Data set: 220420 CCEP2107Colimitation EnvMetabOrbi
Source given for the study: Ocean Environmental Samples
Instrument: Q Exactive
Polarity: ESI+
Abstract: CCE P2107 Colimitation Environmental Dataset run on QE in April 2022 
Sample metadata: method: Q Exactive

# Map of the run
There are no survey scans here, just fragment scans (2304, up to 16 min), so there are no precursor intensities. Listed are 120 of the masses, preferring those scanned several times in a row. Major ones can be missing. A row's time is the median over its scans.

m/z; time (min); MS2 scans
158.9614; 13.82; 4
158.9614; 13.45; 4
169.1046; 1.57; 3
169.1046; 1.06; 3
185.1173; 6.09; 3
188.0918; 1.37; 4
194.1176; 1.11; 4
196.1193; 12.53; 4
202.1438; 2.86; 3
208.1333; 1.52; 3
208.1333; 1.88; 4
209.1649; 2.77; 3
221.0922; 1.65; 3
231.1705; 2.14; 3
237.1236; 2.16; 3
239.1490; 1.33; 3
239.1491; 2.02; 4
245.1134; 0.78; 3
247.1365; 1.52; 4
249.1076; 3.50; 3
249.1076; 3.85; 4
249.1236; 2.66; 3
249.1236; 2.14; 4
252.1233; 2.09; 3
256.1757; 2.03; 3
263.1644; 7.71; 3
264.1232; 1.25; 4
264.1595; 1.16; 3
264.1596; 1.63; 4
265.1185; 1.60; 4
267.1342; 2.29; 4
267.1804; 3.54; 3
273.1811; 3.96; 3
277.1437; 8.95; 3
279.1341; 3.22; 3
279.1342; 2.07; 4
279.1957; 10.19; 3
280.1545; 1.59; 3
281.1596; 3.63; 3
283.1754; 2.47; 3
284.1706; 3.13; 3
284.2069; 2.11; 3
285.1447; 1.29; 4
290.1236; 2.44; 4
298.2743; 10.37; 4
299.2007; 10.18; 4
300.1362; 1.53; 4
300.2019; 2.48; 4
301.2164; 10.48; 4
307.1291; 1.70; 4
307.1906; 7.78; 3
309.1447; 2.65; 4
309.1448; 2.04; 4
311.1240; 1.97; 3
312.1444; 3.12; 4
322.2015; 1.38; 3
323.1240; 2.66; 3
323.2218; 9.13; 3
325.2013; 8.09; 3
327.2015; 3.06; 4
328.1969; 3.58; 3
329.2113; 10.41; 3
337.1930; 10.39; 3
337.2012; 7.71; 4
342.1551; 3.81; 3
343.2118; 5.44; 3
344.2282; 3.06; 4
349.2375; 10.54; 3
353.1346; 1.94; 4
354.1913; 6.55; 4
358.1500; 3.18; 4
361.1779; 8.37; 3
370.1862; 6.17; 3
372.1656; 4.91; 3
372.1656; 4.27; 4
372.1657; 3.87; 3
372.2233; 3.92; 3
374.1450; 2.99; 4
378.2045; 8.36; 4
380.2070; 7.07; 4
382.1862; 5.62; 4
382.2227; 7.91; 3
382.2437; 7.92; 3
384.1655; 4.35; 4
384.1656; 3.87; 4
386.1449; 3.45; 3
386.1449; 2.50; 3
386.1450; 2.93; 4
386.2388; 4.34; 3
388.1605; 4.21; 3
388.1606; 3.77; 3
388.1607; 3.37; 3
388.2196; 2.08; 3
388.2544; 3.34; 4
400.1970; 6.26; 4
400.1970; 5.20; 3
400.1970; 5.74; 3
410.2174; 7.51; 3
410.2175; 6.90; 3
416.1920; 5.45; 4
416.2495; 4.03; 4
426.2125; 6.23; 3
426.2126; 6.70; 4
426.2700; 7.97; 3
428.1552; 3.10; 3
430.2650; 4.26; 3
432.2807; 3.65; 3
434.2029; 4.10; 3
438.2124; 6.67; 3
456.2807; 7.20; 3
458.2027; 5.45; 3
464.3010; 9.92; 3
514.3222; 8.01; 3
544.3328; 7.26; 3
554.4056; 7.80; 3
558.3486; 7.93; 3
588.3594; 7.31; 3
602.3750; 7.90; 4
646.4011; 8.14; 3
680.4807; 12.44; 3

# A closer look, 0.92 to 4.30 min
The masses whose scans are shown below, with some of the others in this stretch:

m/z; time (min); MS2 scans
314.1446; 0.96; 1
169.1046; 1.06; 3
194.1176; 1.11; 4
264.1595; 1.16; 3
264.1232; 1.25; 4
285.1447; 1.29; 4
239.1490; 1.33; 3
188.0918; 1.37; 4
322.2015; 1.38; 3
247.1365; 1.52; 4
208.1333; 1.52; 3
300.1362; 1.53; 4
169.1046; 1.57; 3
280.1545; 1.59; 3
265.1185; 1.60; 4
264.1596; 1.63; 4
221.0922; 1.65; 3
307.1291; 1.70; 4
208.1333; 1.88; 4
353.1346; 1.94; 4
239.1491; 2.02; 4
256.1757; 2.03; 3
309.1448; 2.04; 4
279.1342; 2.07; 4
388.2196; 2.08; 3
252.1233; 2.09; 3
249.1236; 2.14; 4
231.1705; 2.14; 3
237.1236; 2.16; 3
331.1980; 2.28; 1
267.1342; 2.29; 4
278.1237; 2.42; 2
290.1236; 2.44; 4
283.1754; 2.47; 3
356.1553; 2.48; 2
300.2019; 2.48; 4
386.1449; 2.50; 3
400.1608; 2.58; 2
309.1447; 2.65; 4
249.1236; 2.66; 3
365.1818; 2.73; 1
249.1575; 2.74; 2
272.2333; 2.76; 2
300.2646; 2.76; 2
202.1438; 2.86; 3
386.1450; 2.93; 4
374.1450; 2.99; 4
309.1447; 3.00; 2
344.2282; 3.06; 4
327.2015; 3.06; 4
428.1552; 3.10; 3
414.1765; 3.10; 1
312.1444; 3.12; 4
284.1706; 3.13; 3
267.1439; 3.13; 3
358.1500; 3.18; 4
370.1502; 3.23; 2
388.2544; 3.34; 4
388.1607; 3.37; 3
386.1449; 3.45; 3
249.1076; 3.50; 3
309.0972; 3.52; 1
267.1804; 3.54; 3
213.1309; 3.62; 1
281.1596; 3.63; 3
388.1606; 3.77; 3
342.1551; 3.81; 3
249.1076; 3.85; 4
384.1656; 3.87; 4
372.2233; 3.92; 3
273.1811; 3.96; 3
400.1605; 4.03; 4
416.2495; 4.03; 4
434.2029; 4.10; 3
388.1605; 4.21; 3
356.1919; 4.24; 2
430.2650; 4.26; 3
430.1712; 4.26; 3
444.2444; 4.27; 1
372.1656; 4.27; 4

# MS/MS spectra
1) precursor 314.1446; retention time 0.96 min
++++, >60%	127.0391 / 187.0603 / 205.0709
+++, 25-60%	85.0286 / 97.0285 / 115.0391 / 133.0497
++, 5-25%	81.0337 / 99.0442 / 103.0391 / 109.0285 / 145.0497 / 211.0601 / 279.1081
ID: C11H24NO9+; most likely C11H20O9 as [M+NH4]+. No structure assigned. (p = 0.99).
Peak assignments:
  m/z 81.0337 C5H5O+
  m/z 85.0286 C4H5O2+
  m/z 97.0285 C5H5O2+
  m/z 99.0442 C5H7O2+
  m/z 103.0391 C4H7O3+
  m/z 109.0285 C6H5O2+
  m/z 115.0391 C5H7O3+
  m/z 127.0391 C6H7O3+
  m/z 133.0497 C5H9O4+ loss of C6H15NO5
  m/z 145.0497 C6H9O4+
  m/z 187.0603 C8H11O5+
  m/z 205.0709 C8H13O6+
  m/z 211.0601 C10H11O5+
  m/z 279.1081 C11H19O8+ loss of H2O + NH3

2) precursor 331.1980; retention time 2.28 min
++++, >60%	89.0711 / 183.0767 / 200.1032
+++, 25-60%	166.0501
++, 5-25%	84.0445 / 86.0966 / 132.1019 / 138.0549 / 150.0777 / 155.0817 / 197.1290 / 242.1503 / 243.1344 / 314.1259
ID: C14H27N4O5+; most likely C14H26N4O5 as [M+H]+. No structure assigned. (p = 0.98).
Peak assignments:
  m/z 84.0445 C4H6NO+
  m/z 86.0966 C5H12N+
  m/z 89.0711 C3H9N2O+
  m/z 132.1019 C6H14NO2+ loss of C8H13N3O3
  m/z 138.0549 C7H8NO2+ loss of C7H19N3O3
  m/z 155.0817 C7H11N2O2+ loss of C7H16N2O3
  m/z 166.0501 C8H8NO3+
  m/z 183.0767 C8H11N2O3+ loss of C6H16N2O2
  m/z 197.1290 C10H17N2O2+ loss of C4H10N2O3
  m/z 200.1032 C8H14N3O3+ loss of C6H13NO2
  m/z 242.1503 C11H20N3O3+ loss of C3H7NO2
  m/z 243.1344 C11H19N2O4+ loss of C3H8N2O

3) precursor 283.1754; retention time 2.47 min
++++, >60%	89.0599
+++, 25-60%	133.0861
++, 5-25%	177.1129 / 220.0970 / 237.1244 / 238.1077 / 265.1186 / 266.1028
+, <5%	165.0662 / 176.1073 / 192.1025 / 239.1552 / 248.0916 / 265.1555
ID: C12H27O7+; most likely C12H26O7 as [M+H]+. No structure assigned. A better scan would help confirm this. (p = 0.89).
Peak assignments:
  m/z 89.0599 C4H9O2+ loss of C8H18O5
  m/z 133.0861 C6H13O3+ loss of C6H14O4
  m/z 177.1129 C8H17O4+ loss of C4H10O3
Chance of each structure for C12H26O7 [M+H]+:
  Hexaethylene glycol, OCCOCCOCCOCCOCCOCCO (0.11)
  not listed (0.89)

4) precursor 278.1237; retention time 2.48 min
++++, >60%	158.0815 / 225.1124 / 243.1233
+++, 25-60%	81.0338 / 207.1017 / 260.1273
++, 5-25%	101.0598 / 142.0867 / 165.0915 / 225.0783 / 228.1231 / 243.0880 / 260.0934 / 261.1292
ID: The ion is C11H20NO7+. A better scan would help confirm this.

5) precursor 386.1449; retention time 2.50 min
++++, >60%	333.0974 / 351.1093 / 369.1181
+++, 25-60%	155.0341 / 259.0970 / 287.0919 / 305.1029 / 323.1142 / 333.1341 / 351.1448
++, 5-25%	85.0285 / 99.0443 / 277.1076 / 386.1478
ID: C17H24NO9+; most likely C17H20O9 as [M+NH4]+. No structure assigned. (p = 0.97).
Peak assignments:
  m/z 85.0285 C4H5O2+
  m/z 99.0443 C5H7O2+
  m/z 155.0341 C7H7O4+
  m/z 259.0970 C15H15O4+
  m/z 277.1076 C15H17O5+ loss of C2H7NO4
  m/z 287.0919 C16H15O5+
  m/z 305.1029 C16H17O6+
  m/z 333.0974 C17H17O7+ loss of 2 H2O + NH3
  m/z 369.1181 C17H21O9+ loss of NH3
  m/z 386.1478 C17H24NO9+ (precursor)

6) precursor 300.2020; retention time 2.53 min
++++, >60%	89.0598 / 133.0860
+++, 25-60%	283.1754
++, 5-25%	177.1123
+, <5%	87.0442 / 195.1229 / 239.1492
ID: Elutes with scan 3, and together they fit one molecule, C12H26O7, as [M+H]+ there and [M+NH4]+ here. [M+NH4]+ of C12H26O7: Hexaethylene glycol, OCCOCCOCCOCCOCCOCCO. (p = 0.95).
Peak assignments:
  m/z 89.0598 C4H9O2+ (*CCOCCO)
  m/z 133.0860 C6H13O3+ (*CCOCCOCCO)
  m/z 195.1229 C8H19O5+ (*OCCOCCOCCOCCO)
  m/z 283.1754 C12H27O7+ loss of NH3
Chance of each structure for C12H26O7 [M+NH4]+:
  Hexaethylene glycol, OCCOCCOCCOCCOCCOCCO (0.95)
  not listed (0.05)

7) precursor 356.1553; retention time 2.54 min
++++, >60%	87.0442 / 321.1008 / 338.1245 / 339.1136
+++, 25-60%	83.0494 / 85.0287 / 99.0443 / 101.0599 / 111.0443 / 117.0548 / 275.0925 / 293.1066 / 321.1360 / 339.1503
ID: The ion is C13H26NO10+. A better scan would help confirm this.

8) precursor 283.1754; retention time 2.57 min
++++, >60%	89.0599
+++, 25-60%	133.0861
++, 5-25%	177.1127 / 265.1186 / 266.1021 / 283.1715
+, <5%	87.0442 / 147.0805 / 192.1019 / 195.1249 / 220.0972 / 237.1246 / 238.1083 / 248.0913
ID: Comes out with scan 6, and together they fit one molecule, C12H26O7, as [M+NH4]+ there and [M+H]+ here. [M+H]+ of C12H26O7, probably Hexaethylene glycol, OCCOCCOCCOCCOCCOCCO. (p = 0.83). Class: Organooxygen compounds.
Peak assignments:
  m/z 89.0599 C4H9O2+ (*CCOCCO)
  m/z 133.0861 C6H13O3+ (*CCOCCOCCO)
  m/z 177.1127 C8H17O4+ (*CCOCCOCCOCCO)
Chance of each structure for C12H26O7 [M+H]+:
  Hexaethylene glycol, OCCOCCOCCOCCOCCOCCO (0.83)
  not listed (0.17)

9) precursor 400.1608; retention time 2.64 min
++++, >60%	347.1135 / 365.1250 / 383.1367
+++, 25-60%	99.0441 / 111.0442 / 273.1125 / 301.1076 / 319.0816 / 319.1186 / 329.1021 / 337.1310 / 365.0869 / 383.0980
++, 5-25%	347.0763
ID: C18H26NO9+; most likely C18H22O9 as [M+NH4]+. No structure assigned. (p = 0.98).
Peak assignments:
  m/z 99.0441 C5H7O2+
  m/z 111.0442 C6H7O2+
  m/z 273.1125 C16H17O4+
  m/z 301.1076 C17H17O5+
  m/z 319.0816 C16H15O7+
  m/z 319.1186 C17H19O6+
  m/z 329.1021 C18H17O6+
  m/z 347.1135 C18H19O7+ loss of 2 H2O + NH3

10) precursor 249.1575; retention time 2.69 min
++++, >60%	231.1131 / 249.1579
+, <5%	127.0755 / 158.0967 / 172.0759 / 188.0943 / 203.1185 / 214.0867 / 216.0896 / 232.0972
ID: The ion is C12H22N2NaO2+. This ion alone may not settle the call.

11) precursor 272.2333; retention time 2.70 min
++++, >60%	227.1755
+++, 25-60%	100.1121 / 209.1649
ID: Precursor loses C2H7N to 227.1755. Tentative formulas, best first: C14H30N3O2+, score 0.84. The first would be C14H29N3O2 as [M+H]+. Under C14H30N3O2+: assigned product ions: 227.1755 C12H23N2O2+, 209.1649 C12H21N2O+, 100.1121 C6H14N+. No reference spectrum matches.

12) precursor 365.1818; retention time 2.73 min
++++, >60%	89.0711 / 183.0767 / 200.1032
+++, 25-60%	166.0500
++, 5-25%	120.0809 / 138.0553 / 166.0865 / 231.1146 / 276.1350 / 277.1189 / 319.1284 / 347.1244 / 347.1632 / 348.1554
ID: Likely Ala-Gln-Phe, CC(N)C(=O)NC(CCC(N)=O)C(=O)NC(Cc1ccccc1)C(=O)O or a close isomer (C17H24N4O5, [M+H]+). (p = 0.71).
Peak assignments:
  m/z 89.0711 C3H9N2O+
  m/z 120.0809 C8H10N+
  m/z 138.0553 C7H8NO2+
  m/z 166.0500 C8H8NO3+ loss of C9H17N3O2
  m/z 166.0865 C9H12NO2+ loss of C8H13N3O3
  m/z 183.0767 C8H11N2O3+ loss of C9H14N2O2
  m/z 200.1032 C8H14N3O3+ loss of C9H11NO2
  m/z 276.1350 C14H18N3O3+ loss of C3H7NO2
  m/z 277.1189 C14H17N2O4+ loss of C3H8N2O
  m/z 319.1284 C16H19N2O5+ loss of CH6N2
  m/z 348.1554 C17H22N3O5+ loss of NH3

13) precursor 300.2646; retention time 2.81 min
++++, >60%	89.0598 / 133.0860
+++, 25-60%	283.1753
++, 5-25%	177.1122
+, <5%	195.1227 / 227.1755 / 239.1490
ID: Small ions: 89.0598 C4H9O2+. Often a marker: 89.0598 (polyethylene glycol unit); isomers are possible. No formula scored well. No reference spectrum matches.

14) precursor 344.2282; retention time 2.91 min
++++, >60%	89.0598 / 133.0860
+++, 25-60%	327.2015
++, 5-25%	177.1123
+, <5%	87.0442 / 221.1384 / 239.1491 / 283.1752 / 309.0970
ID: [M+NH4]+ of C14H30O8: heptaethylene glycol, OCCOCCOCCOCCOCCOCCOCCO. (p = 0.96). Class: Organooxygen compounds.
Peak assignments:
  m/z 89.0598 C4H9O2+ (*CCOCCO)
  m/z 133.0860 C6H13O3+ (*CCOCCOCCO)
  m/z 177.1123 C8H17O4+ (*CCOCCOCCOCCO)
  m/z 327.2015 C14H31O8+ loss of NH3
Chance of each structure for C14H30O8 [M+NH4]+:
  heptaethylene glycol, OCCOCCOCCOCCOCCOCCOCCO (0.96)
  not listed (0.04)

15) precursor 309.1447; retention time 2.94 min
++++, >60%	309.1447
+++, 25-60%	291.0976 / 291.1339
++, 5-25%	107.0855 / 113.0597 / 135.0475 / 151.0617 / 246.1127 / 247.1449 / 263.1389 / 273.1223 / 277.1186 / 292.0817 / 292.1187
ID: The ion is C15H21N2O5+. (p = 0.97).
Peak assignments:
  m/z 107.0855 C8H11+
  m/z 113.0597 C6H9O2+ loss of C9H12N2O3
  m/z 246.1127 C14H16NO3+ loss of CH5NO2
  m/z 247.1449 C14H19N2O2+ loss of CH2O3
  m/z 263.1389 C14H19N2O3+ loss of CH2O2
  m/z 277.1186 C14H17N2O4+ loss of CH4O
  m/z 291.1339 C15H19N2O4+ loss of H2O
  m/z 292.1187 C15H18NO5+ loss of NH3
  m/z 309.1447 C15H21N2O5+ (precursor)

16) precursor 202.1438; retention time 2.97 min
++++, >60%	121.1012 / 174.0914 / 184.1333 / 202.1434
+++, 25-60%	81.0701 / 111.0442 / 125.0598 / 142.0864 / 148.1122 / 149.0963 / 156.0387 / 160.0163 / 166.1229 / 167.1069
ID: The ion is C10H20NO3+. (p = 0.99).
Peak assignments:
  m/z 81.0701 C6H9+ loss of C4H11NO3
  m/z 111.0442 C6H7O2+
  m/z 121.1012 C9H13+
  m/z 125.0598 C7H9O2+
  m/z 142.0864 C7H12NO2+ loss of C3H8O
  m/z 148.1122 C10H14N+ loss of 3 H2O
  m/z 149.0963 C10H13O+ loss of 2 H2O + NH3
  m/z 166.1229 C10H16NO+ loss of 2 H2O
  m/z 167.1069 C10H15O2+ loss of H2O + NH3
  m/z 184.1333 C10H18NO2+ loss of H2O
  m/z 202.1434 C10H20NO3+ (precursor)

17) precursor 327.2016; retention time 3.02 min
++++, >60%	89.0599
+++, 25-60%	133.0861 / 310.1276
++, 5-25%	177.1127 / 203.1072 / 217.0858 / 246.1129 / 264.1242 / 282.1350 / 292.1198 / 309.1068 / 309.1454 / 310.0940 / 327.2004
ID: Appears at about the same time as scan 14, and the two masses fit one molecule, C14H30O8, as [M+NH4]+ there and [M+H]+ here. Tentatively heptaethylene glycol, OCCOCCOCCOCCOCCOCCOCCO or a related isomer (C14H30O8, [M+H]+). (p = 0.68).
Peak assignments:
  m/z 89.0599 C4H9O2+
  m/z 133.0861 C6H13O3+ loss of C8H18O5
  m/z 177.1127 C8H17O4+ loss of C6H14O4
  m/z 327.2004 C14H31O8+ (precursor)
Chance of each structure for C14H30O8 [M+H]+:
  heptaethylene glycol, OCCOCCOCCOCCOCCOCCOCCO (0.13)
  not listed (0.87)

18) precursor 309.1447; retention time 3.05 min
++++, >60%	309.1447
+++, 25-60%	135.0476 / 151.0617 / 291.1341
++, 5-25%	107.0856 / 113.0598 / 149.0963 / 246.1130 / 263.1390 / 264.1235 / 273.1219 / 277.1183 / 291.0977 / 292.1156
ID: The ion is C15H21N2O5+. A better scan would help confirm this. (p = 0.97).
Peak assignments:
  m/z 107.0856 C8H11+
  m/z 113.0598 C6H9O2+ loss of C9H12N2O3
  m/z 149.0963 C10H13O+ loss of C5H8N2O4
  m/z 246.1130 C14H16NO3+ loss of CH5NO2
  m/z 263.1390 C14H19N2O3+ loss of CH2O2
  m/z 264.1235 C14H18NO4+ loss of CH3NO
  m/z 277.1183 C14H17N2O4+ loss of CH4O
  m/z 291.1341 C15H19N2O4+ loss of H2O
  m/z 309.1447 C15H21N2O5+ (precursor)

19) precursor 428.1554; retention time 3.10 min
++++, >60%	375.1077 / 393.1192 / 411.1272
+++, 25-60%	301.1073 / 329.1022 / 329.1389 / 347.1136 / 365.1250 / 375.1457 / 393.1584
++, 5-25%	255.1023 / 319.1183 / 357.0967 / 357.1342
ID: C19H26NO10+; most likely C19H22O10 as [M+NH4]+. No structure assigned. (p = 0.90).
Peak assignments:
  m/z 255.1023 C16H15O3+
  m/z 301.1073 C17H17O5+
  m/z 319.1183 C17H19O6+ loss of C2H7NO4
  m/z 329.1022 C18H17O6+
  m/z 347.1136 C18H19O7+
  m/z 357.0967 C19H17O7+
  m/z 375.1077 C19H19O8+ loss of 2 H2O + NH3
  m/z 393.1192 C19H21O9+ loss of H2O + NH3

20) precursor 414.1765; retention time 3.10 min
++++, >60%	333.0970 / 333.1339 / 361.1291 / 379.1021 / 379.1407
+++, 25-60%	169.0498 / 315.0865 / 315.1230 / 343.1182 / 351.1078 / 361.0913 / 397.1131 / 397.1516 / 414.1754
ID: C19H28NO9+; most likely C19H24O9 as [M+NH4]+. No structure assigned. (p = 0.97).
Peak assignments:
  m/z 169.0498 C8H9O4+
  m/z 315.0865 C17H15O6+
  m/z 315.1230 C18H19O5+
  m/z 333.0970 C17H17O7+
  m/z 333.1339 C18H21O6+
  m/z 343.1182 C19H19O6+
  m/z 351.1078 C17H19O8+
  m/z 361.1291 C19H21O7+ loss of 2 H2O + NH3
  m/z 414.1754 C19H28NO9+ (precursor)

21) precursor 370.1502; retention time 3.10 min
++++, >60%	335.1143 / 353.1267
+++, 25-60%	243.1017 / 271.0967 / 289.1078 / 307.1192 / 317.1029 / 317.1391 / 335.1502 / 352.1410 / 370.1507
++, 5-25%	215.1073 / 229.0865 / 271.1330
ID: The ion is C17H24NO8+.

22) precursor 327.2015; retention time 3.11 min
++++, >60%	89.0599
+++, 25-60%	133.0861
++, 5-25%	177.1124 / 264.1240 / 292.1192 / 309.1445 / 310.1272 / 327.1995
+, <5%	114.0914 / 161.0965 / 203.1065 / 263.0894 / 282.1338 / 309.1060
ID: This mass peaks at the same time as that of scan 14, and together they fit one molecule, C14H30O8, as [M+NH4]+ there and [M+H]+ here. Tentatively heptaethylene glycol, OCCOCCOCCOCCOCCOCCOCCO or a related isomer (C14H30O8, [M+H]+). (p = 0.68).
Peak assignments:
  m/z 89.0599 C4H9O2+
  m/z 133.0861 C6H13O3+ loss of C8H18O5
  m/z 177.1124 C8H17O4+ loss of C6H14O4
  m/z 327.1995 C14H31O8+ (precursor)
Chance of each structure for C14H30O8 [M+H]+:
  heptaethylene glycol, OCCOCCOCCOCCOCCOCCOCCO (0.14)
  not listed (0.86)

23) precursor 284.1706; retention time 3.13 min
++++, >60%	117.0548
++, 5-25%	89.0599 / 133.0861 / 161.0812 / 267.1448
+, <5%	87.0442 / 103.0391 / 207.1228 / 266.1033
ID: [M+NH4]+ of C11H22O7; best candidate, uncertain: COC(=O)COCCOCCOCCOCCO. (p = 0.69).
Peak assignments:
  m/z 89.0599 C4H9O2+ loss of C7H17NO5
  m/z 117.0548 C5H9O3+
  m/z 133.0861 C6H13O3+ loss of C5H13NO4
  m/z 267.1448 C11H23O7+ loss of NH3
Chance of each structure for C11H22O7 [M+NH4]+:
  COC(=O)COCCOCCOCCOCCO (0.69)
  not listed (0.31)

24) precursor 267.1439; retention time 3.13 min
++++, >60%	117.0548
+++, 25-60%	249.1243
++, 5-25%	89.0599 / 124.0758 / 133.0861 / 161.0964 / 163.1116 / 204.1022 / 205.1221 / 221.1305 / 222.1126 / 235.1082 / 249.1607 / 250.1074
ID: Appears at about the same time as scan 23, and the two masses fit one molecule, C11H22O7, as [M+NH4]+ there and [M+H]+ here. Going by this scan only: Small ions: 133.0861 C6H13O3+, 124.0758 C7H10NO+, 117.0548 C5H9O3+, 89.0599 C4H9O2+. Often a marker: 89.0599 (polyethylene glycol unit); isomers are possible. Tentative formulas, best first: C11H23O7+, score 0.15. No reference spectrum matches.

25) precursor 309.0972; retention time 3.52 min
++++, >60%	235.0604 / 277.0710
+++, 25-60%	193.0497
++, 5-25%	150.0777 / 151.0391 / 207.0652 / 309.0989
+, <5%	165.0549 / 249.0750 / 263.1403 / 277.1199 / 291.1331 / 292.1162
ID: C15H17O7+; most likely C15H16O7 as [M+H]+. No structure assigned. (p = 0.98).
Peak assignments:
  m/z 151.0391 C8H7O3+ loss of C7H10O4
  m/z 165.0549 C9H9O3+ loss of C6H8O4
  m/z 193.0497 C10H9O4+ loss of C5H8O3
  m/z 207.0652 C11H11O4+ loss of C4H6O3
  m/z 235.0604 C12H11O5+ loss of C3H6O2
  m/z 277.0710 C14H13O6+ loss of CH4O
  m/z 309.0989 C15H17O7+ (precursor)

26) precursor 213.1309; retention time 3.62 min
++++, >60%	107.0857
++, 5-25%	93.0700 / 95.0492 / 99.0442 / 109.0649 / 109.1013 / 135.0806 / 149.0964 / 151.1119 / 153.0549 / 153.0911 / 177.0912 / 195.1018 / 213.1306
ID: The ion is C12H21OS+. (p = 0.99).
Peak assignments:
  m/z 93.0700 C7H9+ loss of C5H12OS
  m/z 95.0492 C6H7O+ loss of C6H14S
  m/z 107.0857 C8H11+ loss of C4H10OS
  m/z 109.0649 C7H9O+ loss of C5H12S
  m/z 109.1013 C8H13+ loss of C4H8OS
  m/z 135.0806 C9H11O+
  m/z 149.0964 C10H13O+
  m/z 151.1119 C10H15O+ loss of C2H6S
  m/z 213.1306 C12H21OS+ (precursor)

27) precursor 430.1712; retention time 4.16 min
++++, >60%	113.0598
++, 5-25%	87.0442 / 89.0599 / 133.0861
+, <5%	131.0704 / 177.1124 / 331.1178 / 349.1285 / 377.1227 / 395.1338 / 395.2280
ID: C19H28NO10+; most likely C19H24O10 as [M+NH4]+. No structure assigned. (p = 0.96).
Peak assignments:
  m/z 87.0442 C4H7O2+
  m/z 89.0599 C4H9O2+
  m/z 113.0598 C6H9O2+
  m/z 131.0704 C6H11O3+
  m/z 133.0861 C6H13O3+
  m/z 395.1338 C19H23O9+ loss of H2O + NH3

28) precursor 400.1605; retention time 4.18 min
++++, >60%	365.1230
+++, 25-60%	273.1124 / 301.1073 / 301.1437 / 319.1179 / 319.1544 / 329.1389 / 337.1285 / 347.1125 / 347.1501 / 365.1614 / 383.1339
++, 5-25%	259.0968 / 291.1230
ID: C18H26NO9+; most likely C18H22O9 as [M+NH4]+. No structure assigned. (p = 0.98).
Peak assignments:
  m/z 259.0968 C15H15O4+
  m/z 273.1124 C16H17O4+
  m/z 291.1230 C16H19O5+ loss of C2H7NO4
  m/z 301.1073 C17H17O5+
  m/z 319.1179 C17H19O6+
  m/z 337.1285 C17H21O7+ loss of CH5NO2
  m/z 347.1125 C18H19O7+ loss of 2 H2O + NH3
  m/z 365.1230 C18H21O8+ loss of H2O + NH3
  m/z 383.1339 C18H23O9+ loss of NH3

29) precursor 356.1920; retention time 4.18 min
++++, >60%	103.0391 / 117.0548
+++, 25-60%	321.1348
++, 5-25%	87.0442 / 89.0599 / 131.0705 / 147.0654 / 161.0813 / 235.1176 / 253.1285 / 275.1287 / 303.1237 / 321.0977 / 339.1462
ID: C14H30NO9+; most likely C14H26O9 as [M+NH4]+. No structure assigned. (p = 0.96). Class: Carboxylic acids and derivatives.
Peak assignments:
  m/z 87.0442 C4H7O2+
  m/z 89.0599 C4H9O2+
  m/z 103.0391 C4H7O3+
  m/z 117.0548 C5H9O3+
  m/z 131.0705 C6H11O3+
  m/z 147.0654 C6H11O4+
  m/z 161.0813 C7H13O4+ loss of C7H17NO5
  m/z 235.1176 C10H19O6+ loss of C4H11NO3
  m/z 253.1285 C10H21O7+ loss of C4H9NO2
Chance of each structure for C14H26O9 [M+NH4]+:
  COC(=O)COCCOCCOCCOCCOCC(=O)OC (0.12)
  O=C(O)CCOCCOCCOCCOCCOCCC(=O)O (0.03)
  not listed (0.85)

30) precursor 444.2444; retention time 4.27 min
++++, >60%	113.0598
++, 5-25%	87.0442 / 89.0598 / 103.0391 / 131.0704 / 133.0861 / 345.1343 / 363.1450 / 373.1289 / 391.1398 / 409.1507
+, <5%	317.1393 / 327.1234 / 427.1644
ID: C18H38NO11+; most likely C18H34O11 as [M+NH4]+. No structure assigned. (p = 0.95).
Peak assignments:
  m/z 87.0442 C4H7O2+
  m/z 89.0598 C4H9O2+
  m/z 103.0391 C4H7O3+
  m/z 113.0598 C6H9O2+
  m/z 131.0704 C6H11O3+
  m/z 133.0861 C6H13O3+

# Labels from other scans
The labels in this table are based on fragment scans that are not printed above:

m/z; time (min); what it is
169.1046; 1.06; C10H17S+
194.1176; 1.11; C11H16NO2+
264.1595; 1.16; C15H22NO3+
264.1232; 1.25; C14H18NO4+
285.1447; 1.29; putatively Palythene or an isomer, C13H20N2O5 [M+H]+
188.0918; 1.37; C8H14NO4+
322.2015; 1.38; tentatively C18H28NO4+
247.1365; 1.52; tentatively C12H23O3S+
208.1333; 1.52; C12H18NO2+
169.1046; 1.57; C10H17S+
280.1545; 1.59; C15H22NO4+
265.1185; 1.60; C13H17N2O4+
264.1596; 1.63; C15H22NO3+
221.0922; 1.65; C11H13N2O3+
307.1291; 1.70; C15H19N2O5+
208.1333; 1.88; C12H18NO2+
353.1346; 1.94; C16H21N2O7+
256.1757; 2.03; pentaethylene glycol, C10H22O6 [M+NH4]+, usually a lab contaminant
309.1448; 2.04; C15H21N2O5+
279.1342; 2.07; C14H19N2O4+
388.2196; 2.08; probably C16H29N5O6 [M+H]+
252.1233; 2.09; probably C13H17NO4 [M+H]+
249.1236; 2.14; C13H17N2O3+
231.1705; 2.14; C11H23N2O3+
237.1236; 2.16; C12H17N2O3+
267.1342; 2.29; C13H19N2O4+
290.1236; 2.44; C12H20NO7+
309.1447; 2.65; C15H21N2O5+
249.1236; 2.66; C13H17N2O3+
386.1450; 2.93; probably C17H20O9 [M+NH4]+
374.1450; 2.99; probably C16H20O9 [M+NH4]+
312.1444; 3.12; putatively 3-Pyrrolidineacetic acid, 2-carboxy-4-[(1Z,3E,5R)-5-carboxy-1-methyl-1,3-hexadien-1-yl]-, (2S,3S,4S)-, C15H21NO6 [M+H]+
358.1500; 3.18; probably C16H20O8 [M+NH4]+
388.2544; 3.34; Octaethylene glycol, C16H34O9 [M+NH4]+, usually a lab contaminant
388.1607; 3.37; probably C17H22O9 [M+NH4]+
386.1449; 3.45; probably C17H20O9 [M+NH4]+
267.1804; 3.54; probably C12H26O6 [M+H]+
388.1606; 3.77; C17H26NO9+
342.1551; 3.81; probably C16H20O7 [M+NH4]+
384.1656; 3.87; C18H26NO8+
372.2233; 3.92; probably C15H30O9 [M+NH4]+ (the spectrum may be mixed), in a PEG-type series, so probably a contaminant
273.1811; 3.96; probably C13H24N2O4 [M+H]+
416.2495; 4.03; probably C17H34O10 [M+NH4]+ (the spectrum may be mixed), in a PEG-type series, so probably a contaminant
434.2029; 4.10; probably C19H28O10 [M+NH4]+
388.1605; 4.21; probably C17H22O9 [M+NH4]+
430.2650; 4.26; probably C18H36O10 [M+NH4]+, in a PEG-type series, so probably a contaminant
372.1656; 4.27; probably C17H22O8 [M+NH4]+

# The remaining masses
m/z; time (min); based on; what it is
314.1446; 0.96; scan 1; probably C11H20O9 [M+NH4]+
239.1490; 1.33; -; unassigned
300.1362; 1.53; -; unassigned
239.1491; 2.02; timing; probably [M+H]+ of the molecule that gives 256.1757 (pentaethylene glycol), usually a lab contaminant
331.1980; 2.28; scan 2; probably C14H26N4O5 [M+H]+
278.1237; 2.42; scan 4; probably C11H20NO7+
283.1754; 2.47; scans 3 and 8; likely Hexaethylene glycol, C12H26O7 [M+H]+, usually a lab contaminant
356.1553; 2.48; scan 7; probably C13H26NO10+
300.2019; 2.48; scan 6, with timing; probably [M+NH4]+ of the molecule that gives 283.1754 (likely Hexaethylene glycol), usually a lab contaminant
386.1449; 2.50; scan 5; probably C17H20O9 [M+NH4]+
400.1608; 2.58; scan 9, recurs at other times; probably C18H22O9 [M+NH4]+ (perhaps background, or a peak's tail)
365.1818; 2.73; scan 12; likely Ala-Gln-Phe or an isomer, C17H24N4O5 [M+H]+
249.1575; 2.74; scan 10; probably C12H22N2NaO2+
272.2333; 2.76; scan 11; unassigned
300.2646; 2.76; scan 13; unassigned
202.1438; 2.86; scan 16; C10H20NO3+
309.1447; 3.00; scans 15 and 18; C15H21N2O5+
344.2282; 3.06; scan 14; heptaethylene glycol, C14H30O8 [M+NH4]+, usually a lab contaminant
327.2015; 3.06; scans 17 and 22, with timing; probably [M+H]+ of the molecule that gives 344.2282 (heptaethylene glycol), usually a lab contaminant
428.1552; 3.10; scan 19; probably C19H22O10 [M+NH4]+
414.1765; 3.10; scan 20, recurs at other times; probably C19H24O9 [M+NH4]+ (perhaps background, or a peak's tail)
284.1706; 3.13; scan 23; tentatively COC(=O)COCCOCCOCCOCCO, C11H22O7 [M+NH4]+, usually a lab contaminant
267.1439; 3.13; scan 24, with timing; probably [M+H]+ of the molecule that gives 284.1706 (tentatively COC(=O)COCCOCCOCCOCCO), usually a lab contaminant
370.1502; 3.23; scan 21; probably C17H24NO8+
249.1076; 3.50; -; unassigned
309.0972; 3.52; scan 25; probably C15H16O7 [M+H]+
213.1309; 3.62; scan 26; C12H21OS+
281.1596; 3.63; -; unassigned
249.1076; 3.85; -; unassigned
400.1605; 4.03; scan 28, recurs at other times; probably C18H22O9 [M+NH4]+ (perhaps background, or a peak's tail)
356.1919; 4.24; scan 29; probably C14H26O9 [M+NH4]+, in a PEG-type series, so probably a contaminant
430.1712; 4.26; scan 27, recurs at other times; probably C19H24O10 [M+NH4]+ (perhaps background, or a peak's tail)
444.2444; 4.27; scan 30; probably C18H34O11 [M+NH4]+, in a PEG-type series, so probably a contaminant

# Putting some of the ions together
- At 2.03 min, 2 masses probably come from one molecule, pentaethylene glycol (C10H22O6), usually a lab contaminant: 256.1757 [M+NH4]+ and 239.1491 [M+H]+.
- At 2.47 min, 2 masses probably come from one molecule, likely Hexaethylene glycol (C12H26O7), usually a lab contaminant: 283.1754 [M+H]+ and 300.2019 [M+NH4]+.
- At 3.06 min, 2 masses probably come from one molecule, heptaethylene glycol (C14H30O8), usually a lab contaminant: 344.2282 [M+NH4]+ and 327.2015 [M+H]+.
- At 3.13 min, 2 masses probably come from one molecule, tentatively COC(=O)COCCOCCOCCOCCO (C11H22O7), usually a lab contaminant: 284.1706 [M+NH4]+ and 267.1439 [M+H]+.